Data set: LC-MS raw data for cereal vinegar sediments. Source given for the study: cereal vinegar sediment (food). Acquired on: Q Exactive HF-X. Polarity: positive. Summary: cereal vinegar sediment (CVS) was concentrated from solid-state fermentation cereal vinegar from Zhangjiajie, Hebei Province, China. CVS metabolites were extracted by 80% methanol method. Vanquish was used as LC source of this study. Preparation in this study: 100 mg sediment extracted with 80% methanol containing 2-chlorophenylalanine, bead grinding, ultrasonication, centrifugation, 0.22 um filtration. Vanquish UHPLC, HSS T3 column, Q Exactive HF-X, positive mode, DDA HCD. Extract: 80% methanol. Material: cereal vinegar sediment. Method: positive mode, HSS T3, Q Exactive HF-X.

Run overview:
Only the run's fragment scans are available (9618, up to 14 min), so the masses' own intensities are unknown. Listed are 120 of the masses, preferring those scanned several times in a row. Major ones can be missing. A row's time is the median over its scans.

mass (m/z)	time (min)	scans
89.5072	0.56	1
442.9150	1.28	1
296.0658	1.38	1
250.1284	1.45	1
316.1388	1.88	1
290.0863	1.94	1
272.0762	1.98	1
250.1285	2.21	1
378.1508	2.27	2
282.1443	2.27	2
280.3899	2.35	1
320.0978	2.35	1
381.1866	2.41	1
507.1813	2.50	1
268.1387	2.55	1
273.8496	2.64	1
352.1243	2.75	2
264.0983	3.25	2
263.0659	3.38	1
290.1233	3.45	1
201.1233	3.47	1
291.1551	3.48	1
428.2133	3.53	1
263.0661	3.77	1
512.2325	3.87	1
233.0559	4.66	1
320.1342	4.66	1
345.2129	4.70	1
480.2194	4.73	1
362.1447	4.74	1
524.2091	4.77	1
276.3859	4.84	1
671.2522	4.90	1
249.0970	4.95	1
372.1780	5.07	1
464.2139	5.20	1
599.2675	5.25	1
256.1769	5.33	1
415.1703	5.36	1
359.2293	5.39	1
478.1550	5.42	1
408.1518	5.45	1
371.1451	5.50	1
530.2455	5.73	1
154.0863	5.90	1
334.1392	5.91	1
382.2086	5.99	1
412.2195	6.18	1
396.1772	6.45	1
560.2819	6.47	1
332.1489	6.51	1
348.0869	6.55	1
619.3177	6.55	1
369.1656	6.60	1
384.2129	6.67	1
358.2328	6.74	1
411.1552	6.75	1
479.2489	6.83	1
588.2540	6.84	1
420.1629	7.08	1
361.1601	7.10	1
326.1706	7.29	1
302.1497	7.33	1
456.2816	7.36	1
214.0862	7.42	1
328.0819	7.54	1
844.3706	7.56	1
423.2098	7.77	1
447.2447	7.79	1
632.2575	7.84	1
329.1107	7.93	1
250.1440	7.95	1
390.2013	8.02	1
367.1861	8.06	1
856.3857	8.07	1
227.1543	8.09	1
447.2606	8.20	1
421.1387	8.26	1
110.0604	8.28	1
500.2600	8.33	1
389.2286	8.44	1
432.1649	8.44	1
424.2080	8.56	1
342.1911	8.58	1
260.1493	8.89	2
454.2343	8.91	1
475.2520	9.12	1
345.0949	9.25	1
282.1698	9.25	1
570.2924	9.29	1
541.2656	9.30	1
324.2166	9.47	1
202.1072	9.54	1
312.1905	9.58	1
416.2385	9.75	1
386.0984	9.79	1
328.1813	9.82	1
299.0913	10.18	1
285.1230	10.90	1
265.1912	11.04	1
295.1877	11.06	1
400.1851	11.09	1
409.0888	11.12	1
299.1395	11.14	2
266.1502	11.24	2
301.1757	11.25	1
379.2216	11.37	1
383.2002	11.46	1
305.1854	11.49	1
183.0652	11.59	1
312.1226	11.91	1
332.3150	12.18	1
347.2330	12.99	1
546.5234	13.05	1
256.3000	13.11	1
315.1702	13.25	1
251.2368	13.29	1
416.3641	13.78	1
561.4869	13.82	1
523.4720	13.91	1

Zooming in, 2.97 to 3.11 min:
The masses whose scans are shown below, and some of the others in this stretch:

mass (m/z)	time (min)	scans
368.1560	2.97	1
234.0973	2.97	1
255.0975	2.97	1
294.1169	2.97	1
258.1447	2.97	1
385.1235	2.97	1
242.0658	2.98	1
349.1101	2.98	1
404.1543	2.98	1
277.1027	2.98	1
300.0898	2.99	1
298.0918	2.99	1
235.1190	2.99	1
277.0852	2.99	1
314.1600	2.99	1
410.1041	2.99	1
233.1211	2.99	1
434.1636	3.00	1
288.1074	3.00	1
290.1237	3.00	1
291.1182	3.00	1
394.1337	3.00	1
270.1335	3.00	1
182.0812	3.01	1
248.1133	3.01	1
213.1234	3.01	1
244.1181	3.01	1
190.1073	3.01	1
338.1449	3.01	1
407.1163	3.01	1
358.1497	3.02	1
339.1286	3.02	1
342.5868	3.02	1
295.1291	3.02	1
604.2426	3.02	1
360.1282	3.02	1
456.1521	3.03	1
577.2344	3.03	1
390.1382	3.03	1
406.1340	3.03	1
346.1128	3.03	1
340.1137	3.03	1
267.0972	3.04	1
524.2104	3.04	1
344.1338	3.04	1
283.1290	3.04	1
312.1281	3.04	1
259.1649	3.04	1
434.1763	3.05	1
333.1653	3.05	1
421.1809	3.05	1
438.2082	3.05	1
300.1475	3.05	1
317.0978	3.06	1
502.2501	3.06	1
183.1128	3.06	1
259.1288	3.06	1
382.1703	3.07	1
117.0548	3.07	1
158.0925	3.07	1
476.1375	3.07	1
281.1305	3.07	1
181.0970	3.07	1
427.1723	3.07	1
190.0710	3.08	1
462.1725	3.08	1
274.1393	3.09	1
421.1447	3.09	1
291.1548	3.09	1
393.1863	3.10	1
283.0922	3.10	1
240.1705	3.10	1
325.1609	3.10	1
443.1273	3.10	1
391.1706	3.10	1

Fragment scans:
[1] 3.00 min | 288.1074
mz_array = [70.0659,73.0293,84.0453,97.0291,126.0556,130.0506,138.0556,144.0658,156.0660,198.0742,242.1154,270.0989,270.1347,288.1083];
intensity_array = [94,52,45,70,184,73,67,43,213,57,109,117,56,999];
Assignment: Ion formula probably C12H18NO7+.

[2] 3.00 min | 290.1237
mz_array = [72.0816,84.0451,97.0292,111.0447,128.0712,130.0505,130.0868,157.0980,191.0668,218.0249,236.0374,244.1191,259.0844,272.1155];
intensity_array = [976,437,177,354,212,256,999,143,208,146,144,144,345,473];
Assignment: Mass differences fit H2O to 272.1155, CH2O2 to 244.1191, C6H10O5 to 128.0712. Small ions: 130.0868 C6H12NO2+, 130.0505 C5H8NO3+, 111.0447 C6H7O2+, 84.0451 C4H6NO+, 72.0816 C4H10N+. Commonly read as 84.0451 (glutamate or glutamine fragment), though other structures fit. No formula scored well. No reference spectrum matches.

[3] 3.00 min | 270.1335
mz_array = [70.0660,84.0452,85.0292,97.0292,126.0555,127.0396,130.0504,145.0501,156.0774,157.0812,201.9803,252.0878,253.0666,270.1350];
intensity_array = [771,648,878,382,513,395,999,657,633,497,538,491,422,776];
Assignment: Ion formula probably C13H20NO5+. This spectrum alone may not be enough to confirm it.

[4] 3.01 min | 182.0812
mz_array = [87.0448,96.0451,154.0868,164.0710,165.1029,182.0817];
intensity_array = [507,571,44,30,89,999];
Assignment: Ion formula C9H12NO3+; adduct and structure open.

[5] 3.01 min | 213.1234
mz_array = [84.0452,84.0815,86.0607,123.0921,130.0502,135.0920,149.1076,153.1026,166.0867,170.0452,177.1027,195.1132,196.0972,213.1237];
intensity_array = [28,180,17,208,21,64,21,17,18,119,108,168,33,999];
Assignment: Ion formula C10H17N2O3+; adduct and structure open.

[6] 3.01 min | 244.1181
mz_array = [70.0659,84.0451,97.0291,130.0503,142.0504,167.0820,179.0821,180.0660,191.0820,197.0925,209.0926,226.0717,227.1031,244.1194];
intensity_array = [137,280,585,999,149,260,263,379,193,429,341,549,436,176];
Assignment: Likely formula C11H17NO5 ([M+H]+, ion C11H18NO5+).

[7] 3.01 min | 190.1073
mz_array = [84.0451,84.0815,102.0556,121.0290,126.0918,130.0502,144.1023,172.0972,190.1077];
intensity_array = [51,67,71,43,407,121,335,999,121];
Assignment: Ion formula C8H16NO4+; adduct and structure open.

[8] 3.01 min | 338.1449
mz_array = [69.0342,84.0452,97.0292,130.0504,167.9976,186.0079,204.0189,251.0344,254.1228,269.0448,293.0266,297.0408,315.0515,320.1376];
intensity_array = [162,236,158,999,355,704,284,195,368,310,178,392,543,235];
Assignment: Small ions: 130.0504 C5H8NO3+, 97.0292 C5H5O2+, 84.0452 C4H6NO+, 69.0342 C4H5O+. Commonly read as 84.0452 (glutamate or glutamine fragment), though other structures fit. No formula scored well. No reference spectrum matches.

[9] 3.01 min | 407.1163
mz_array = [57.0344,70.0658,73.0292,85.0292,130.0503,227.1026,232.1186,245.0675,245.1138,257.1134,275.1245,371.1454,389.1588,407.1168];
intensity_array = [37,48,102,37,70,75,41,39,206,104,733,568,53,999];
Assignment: Ion formula probably C14H24NaO12+. Another ion of the same compound would help confirm this. Some main peaks are unassigned, so the spectrum may be mixed.

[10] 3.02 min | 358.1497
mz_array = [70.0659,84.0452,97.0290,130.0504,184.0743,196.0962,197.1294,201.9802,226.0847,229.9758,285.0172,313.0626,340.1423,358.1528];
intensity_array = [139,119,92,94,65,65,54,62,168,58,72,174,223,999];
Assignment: Small ions: 130.0504 C5H8NO3+, 97.0290 C5H5O2+, 84.0452 C4H6NO+, 70.0659 C4H8N+. Commonly read as 84.0452 (glutamate or glutamine fragment), 70.0659 (proline immonium), though other structures fit. No formula scored well. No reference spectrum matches.

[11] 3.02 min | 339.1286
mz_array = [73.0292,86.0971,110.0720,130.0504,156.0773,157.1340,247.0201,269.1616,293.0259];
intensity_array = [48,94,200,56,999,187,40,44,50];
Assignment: Small ions: 157.1340 C8H17N2O+, 156.0773 C6H10N3O2+, 130.0504 C5H8NO3+, 110.0720 C5H8N3+, 86.0971 C5H12N+. Commonly read as 110.0720 (histidine immonium), though other structures fit. No formula scored well. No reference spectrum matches.

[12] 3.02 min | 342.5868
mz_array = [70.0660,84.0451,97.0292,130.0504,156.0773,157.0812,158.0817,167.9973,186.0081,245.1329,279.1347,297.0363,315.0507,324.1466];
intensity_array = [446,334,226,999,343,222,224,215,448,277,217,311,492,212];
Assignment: Small ions: 130.0504 C5H8NO3+, 97.0292 C5H5O2+, 84.0451 C4H6NO+, 70.0660 C4H8N+. Commonly read as 84.0451 (glutamate or glutamine fragment), 70.0660 (proline immonium), though other structures fit. No formula scored well. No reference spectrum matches.

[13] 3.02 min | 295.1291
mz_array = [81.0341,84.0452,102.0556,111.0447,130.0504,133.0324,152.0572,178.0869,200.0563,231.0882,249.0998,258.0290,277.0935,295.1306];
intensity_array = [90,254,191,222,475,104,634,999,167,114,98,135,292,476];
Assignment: Ion formula probably C14H19N2O5+.

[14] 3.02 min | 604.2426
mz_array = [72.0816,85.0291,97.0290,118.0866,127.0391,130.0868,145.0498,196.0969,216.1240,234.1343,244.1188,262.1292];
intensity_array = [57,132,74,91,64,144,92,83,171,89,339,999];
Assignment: Likely formula C23H41NO17 ([M+H]+, ion C23H42NO17+).

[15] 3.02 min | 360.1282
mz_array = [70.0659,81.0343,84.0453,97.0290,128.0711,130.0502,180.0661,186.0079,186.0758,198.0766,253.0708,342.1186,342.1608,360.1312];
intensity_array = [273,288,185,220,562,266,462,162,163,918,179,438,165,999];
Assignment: Mass differences fit H2O to 342.1186, C6H10O5 to 198.0766, C6H12O6 to 180.0661. Small ions: 130.0502 C5H8NO3+, 128.0711 C6H10NO2+, 97.0290 C5H5O2+, 81.0343 C5H5O+, 70.0659 C4H8N+. Commonly read as 70.0659 (proline immonium), though other structures fit. No formula scored well. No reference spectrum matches.

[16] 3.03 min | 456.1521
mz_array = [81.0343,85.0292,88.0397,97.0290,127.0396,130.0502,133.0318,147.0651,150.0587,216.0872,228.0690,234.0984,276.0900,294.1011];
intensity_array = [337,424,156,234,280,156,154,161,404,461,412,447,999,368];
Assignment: Mass differences fit C6H10O5 to 294.1011, C6H12O6 to 276.0900. Small ions: 130.0502 C5H8NO3+, 127.0396 C6H7O3+, 97.0290 C5H5O2+, 85.0292 C4H5O2+, 81.0343 C5H5O+. No formula scored well. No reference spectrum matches.

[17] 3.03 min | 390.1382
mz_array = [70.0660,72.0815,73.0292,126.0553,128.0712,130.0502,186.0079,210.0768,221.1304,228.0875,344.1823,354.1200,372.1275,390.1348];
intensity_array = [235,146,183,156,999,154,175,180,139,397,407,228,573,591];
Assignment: Mass differences fit 2 H2O to 354.1200, C6H10O5 to 228.0875, C6H12O6 to 210.0768. Small ions: 130.0502 C5H8NO3+, 128.0712 C6H10NO2+, 126.0553 C6H8NO2+, 73.0292 C3H5O2+, 70.0660 C4H8N+. Commonly read as 70.0660 (proline immonium), though other structures fit. No formula scored well. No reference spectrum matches.

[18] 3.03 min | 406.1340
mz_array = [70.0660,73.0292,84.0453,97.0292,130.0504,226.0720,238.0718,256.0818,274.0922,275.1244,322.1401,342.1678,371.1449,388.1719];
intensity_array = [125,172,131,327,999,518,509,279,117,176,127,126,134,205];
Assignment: Ion formula C16H24NO11+; adduct and structure open.

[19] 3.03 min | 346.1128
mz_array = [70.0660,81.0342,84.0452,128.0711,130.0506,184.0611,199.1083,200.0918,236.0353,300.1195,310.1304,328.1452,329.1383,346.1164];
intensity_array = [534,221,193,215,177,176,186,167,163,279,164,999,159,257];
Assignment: Mass differences fit C6H10O5 to 184.0611. Small ions: 130.0506 C5H8NO3+, 128.0711 C6H10NO2+, 84.0452 C4H6NO+, 81.0342 C5H5O+, 70.0660 C4H8N+. Commonly read as 84.0452 (glutamate or glutamine fragment), 70.0660 (proline immonium), though other structures fit. No formula scored well. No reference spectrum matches.

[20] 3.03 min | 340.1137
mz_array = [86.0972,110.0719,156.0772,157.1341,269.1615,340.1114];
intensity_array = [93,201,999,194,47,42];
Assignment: Small ions: 157.1341 C8H17N2O+, 156.0772 C6H10N3O2+, 110.0719 C5H8N3+, 86.0972 C5H12N+. Commonly read as 110.0719 (histidine immonium), though other structures fit. Formula candidates: C14H18N3O7+, score 0.88. If right, neutral C14H17N3O7, [M+H]+. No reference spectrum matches.

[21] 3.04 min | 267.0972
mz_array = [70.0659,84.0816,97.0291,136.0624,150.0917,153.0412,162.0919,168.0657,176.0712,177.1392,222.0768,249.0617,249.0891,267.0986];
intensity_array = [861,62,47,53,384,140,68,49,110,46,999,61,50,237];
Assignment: Likely formula C12H14N2O5 ([M+H]+, ion C12H15N2O5+).

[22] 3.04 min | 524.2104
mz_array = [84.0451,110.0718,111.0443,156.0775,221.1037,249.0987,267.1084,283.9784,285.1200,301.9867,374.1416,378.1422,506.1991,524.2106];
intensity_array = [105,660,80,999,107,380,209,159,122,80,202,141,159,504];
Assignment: Likely formula C21H29N7O9 ([M+H]+, ion C21H30N7O9+).

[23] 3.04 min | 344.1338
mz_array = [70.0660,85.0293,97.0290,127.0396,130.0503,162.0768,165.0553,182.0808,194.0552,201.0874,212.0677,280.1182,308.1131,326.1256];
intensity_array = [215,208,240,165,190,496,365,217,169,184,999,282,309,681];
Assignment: Mass differences fit H2O to 326.1256, 2 H2O to 308.1131, CH2O2 + H2O to 280.1182, C6H10O5 to 182.0808. Small ions: 162.0768 C6H12NO4+, 130.0503 C5H8NO3+, 97.0290 C5H5O2+, 85.0293 C4H5O2+, 70.0660 C4H8N+. Commonly read as 70.0660 (proline immonium), though other structures fit. No formula scored well. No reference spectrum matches.

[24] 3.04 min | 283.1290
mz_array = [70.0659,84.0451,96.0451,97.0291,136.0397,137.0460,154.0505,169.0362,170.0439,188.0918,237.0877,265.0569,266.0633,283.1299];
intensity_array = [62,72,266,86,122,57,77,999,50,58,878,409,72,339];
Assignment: Mass differences fit C2H6O to 237.0877. Ion formula probably C13H19N2O5+. Another ion of the same compound would help confirm this.

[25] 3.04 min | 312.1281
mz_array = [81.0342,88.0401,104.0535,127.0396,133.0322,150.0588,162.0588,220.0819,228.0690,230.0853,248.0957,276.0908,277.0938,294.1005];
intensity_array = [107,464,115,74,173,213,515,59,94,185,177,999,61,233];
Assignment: Small ions: 127.0396 C6H7O3+, 88.0401 C3H6NO2+, 81.0342 C5H5O+. No formula scored well. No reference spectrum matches.

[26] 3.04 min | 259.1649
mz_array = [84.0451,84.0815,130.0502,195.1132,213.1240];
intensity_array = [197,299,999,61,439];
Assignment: Mass differences fit C2H6O to 213.1240. Likely formula C12H22N2O4 ([M+H]+, ion C12H23N2O4+).

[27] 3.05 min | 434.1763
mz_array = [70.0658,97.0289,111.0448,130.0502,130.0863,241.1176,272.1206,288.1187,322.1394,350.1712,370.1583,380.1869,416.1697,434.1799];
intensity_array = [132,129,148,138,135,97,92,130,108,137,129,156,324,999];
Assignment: Mass differences fit C6H10O4 to 288.1187. Ion formula probably C17H28N3O10+. Another ion of the same compound would help confirm this.

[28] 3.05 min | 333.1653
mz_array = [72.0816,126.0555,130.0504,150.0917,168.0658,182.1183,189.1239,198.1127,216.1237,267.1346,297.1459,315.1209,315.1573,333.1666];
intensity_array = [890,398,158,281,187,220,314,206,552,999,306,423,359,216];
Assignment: Ion formula probably C14H25N2O7+.

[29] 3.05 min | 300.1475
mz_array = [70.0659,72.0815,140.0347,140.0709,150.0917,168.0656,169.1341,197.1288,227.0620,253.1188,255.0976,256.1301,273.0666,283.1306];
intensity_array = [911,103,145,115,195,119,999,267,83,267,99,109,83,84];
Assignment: Small ions: 169.1341 C9H17N2O+, 150.0917 C9H12NO+, 140.0709 C7H10NO2+, 72.0815 C4H10N+, 70.0659 C4H8N+. Commonly read as 70.0659 (proline immonium), though other structures fit. Formula candidates: C14H23ClN3O2+, score 0.15. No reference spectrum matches.

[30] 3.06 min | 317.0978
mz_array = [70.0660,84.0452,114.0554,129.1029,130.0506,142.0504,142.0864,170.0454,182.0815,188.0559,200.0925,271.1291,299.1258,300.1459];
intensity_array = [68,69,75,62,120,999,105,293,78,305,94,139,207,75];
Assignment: Likely formula C12H16N2O8 ([M+H]+, ion C12H17N2O8+).

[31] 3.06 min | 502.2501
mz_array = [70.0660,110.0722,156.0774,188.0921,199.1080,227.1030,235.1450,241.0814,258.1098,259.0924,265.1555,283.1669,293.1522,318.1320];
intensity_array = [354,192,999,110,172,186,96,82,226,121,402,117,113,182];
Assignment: Likely formula C21H35N5O9 ([M+H]+, ion C21H36N5O9+).

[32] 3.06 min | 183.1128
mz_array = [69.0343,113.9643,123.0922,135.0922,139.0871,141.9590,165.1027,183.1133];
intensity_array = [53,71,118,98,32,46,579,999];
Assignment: Ion formula C9H15N2O2+; adduct and structure open.

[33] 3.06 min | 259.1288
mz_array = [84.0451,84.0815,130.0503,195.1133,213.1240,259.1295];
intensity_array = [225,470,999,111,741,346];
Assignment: Likely formula C11H18N2O5 ([M+H]+, ion C11H19N2O5+).

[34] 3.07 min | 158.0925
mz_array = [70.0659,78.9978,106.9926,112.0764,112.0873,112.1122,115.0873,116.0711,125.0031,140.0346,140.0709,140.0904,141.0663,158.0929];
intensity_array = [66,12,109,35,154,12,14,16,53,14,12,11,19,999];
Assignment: Likely formula C6H11N3O2 ([M+H]+, ion C6H12N3O2+).
Possible structures for C6H11N3O2 [M+H]+ (probability): 24% NC1=NCCCC(C(=O)O)N1 | 76% none of these

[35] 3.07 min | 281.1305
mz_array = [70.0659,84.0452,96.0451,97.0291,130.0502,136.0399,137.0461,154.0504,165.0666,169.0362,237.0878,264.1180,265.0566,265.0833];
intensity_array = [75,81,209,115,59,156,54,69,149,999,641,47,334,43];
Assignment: Small ions: 97.0291 C5H5O2+, 96.0451 C5H6NO+, 84.0452 C4H6NO+, 70.0659 C4H8N+. No formula scored well. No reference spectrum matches.

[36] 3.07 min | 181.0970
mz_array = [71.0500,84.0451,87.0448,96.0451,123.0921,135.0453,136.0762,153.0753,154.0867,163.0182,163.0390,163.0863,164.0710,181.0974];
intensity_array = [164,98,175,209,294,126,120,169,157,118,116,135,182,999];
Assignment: Ion formula C9H13N2O2+; adduct and structure open.

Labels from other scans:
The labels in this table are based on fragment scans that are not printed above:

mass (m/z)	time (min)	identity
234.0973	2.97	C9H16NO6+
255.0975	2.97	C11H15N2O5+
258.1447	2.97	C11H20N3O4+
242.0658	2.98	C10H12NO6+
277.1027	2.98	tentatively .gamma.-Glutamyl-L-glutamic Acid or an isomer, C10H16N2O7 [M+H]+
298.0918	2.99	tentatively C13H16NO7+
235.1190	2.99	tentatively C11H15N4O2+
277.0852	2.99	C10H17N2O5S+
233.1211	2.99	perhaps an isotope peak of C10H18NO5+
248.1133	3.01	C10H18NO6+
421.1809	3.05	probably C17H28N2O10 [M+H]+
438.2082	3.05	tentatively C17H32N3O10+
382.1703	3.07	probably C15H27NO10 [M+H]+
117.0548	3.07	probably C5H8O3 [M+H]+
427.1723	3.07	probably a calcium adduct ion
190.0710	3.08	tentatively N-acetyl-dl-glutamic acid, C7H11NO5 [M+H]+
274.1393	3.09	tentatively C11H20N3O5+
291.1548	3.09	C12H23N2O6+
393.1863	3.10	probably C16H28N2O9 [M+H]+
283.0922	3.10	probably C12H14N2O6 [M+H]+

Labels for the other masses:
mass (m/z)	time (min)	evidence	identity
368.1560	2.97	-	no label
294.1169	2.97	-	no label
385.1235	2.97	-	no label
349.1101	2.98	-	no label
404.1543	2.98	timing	probably [M+H-NH3]+ of the molecule that gives 421.1809 (C17H28N2O10)
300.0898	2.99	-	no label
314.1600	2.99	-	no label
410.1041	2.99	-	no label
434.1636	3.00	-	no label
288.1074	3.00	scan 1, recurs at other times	tentatively C12H18NO7+ (perhaps background, or a peak's tail)
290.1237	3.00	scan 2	no label
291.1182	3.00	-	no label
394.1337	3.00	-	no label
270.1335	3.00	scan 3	tentatively C13H20NO5+
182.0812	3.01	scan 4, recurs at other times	C9H12NO3+ (perhaps background, or a peak's tail)
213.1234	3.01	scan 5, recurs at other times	C10H17N2O3+ (perhaps background, or a peak's tail)
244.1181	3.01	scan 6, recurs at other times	probably C11H17NO5 [M+H]+ (perhaps background, or a peak's tail)
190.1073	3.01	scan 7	C8H16NO4+
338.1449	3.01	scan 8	no label
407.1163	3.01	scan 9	tentatively C14H24NaO12+ (the spectrum may be mixed)
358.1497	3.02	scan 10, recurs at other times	no label (perhaps background, or a peak's tail)
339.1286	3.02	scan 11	no label
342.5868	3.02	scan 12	no label
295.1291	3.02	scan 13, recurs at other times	tentatively C14H19N2O5+ (perhaps background, or a peak's tail)
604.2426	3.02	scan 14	probably C23H41NO17 [M+H]+
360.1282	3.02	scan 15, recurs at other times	no label (perhaps background, or a peak's tail)
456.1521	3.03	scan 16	no label
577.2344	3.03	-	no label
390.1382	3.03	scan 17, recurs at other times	no label (perhaps background, or a peak's tail)
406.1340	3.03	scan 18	C16H24NO11+
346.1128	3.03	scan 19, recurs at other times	no label (perhaps background, or a peak's tail)
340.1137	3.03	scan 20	no label
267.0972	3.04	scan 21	probably C12H14N2O5 [M+H]+
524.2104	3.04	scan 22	probably C21H29N7O9 [M+H]+
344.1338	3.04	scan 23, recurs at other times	no label (perhaps background, or a peak's tail)
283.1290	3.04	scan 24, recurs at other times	tentatively C13H19N2O5+ (perhaps background, or a peak's tail)
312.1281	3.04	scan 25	no label
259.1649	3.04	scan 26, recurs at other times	probably C12H22N2O4 [M+H]+ (perhaps background, or a peak's tail)
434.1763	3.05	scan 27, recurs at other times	tentatively C17H28N3O10+ (perhaps background, or a peak's tail)
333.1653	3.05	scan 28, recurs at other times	tentatively C14H25N2O7+ (perhaps background, or a peak's tail)
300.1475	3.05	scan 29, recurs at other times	no label (perhaps background, or a peak's tail)
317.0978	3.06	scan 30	probably C12H16N2O8 [M+H]+
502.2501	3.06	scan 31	probably C21H35N5O9 [M+H]+
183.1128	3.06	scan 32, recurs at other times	C9H15N2O2+ (perhaps background, or a peak's tail)
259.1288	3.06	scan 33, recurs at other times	probably C11H18N2O5 [M+H]+ (perhaps background, or a peak's tail)
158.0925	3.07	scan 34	probably C6H11N3O2 [M+H]+
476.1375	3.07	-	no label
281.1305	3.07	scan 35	no label
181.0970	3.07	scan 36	C9H13N2O2+
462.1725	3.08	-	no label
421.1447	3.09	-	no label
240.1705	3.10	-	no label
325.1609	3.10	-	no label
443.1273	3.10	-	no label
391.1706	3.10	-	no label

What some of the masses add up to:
- At 3.05 min, 2 masses probably come from one molecule, C17H28N2O10: 421.1809 [M+H]+ and 404.1543 [M+H-NH3]+.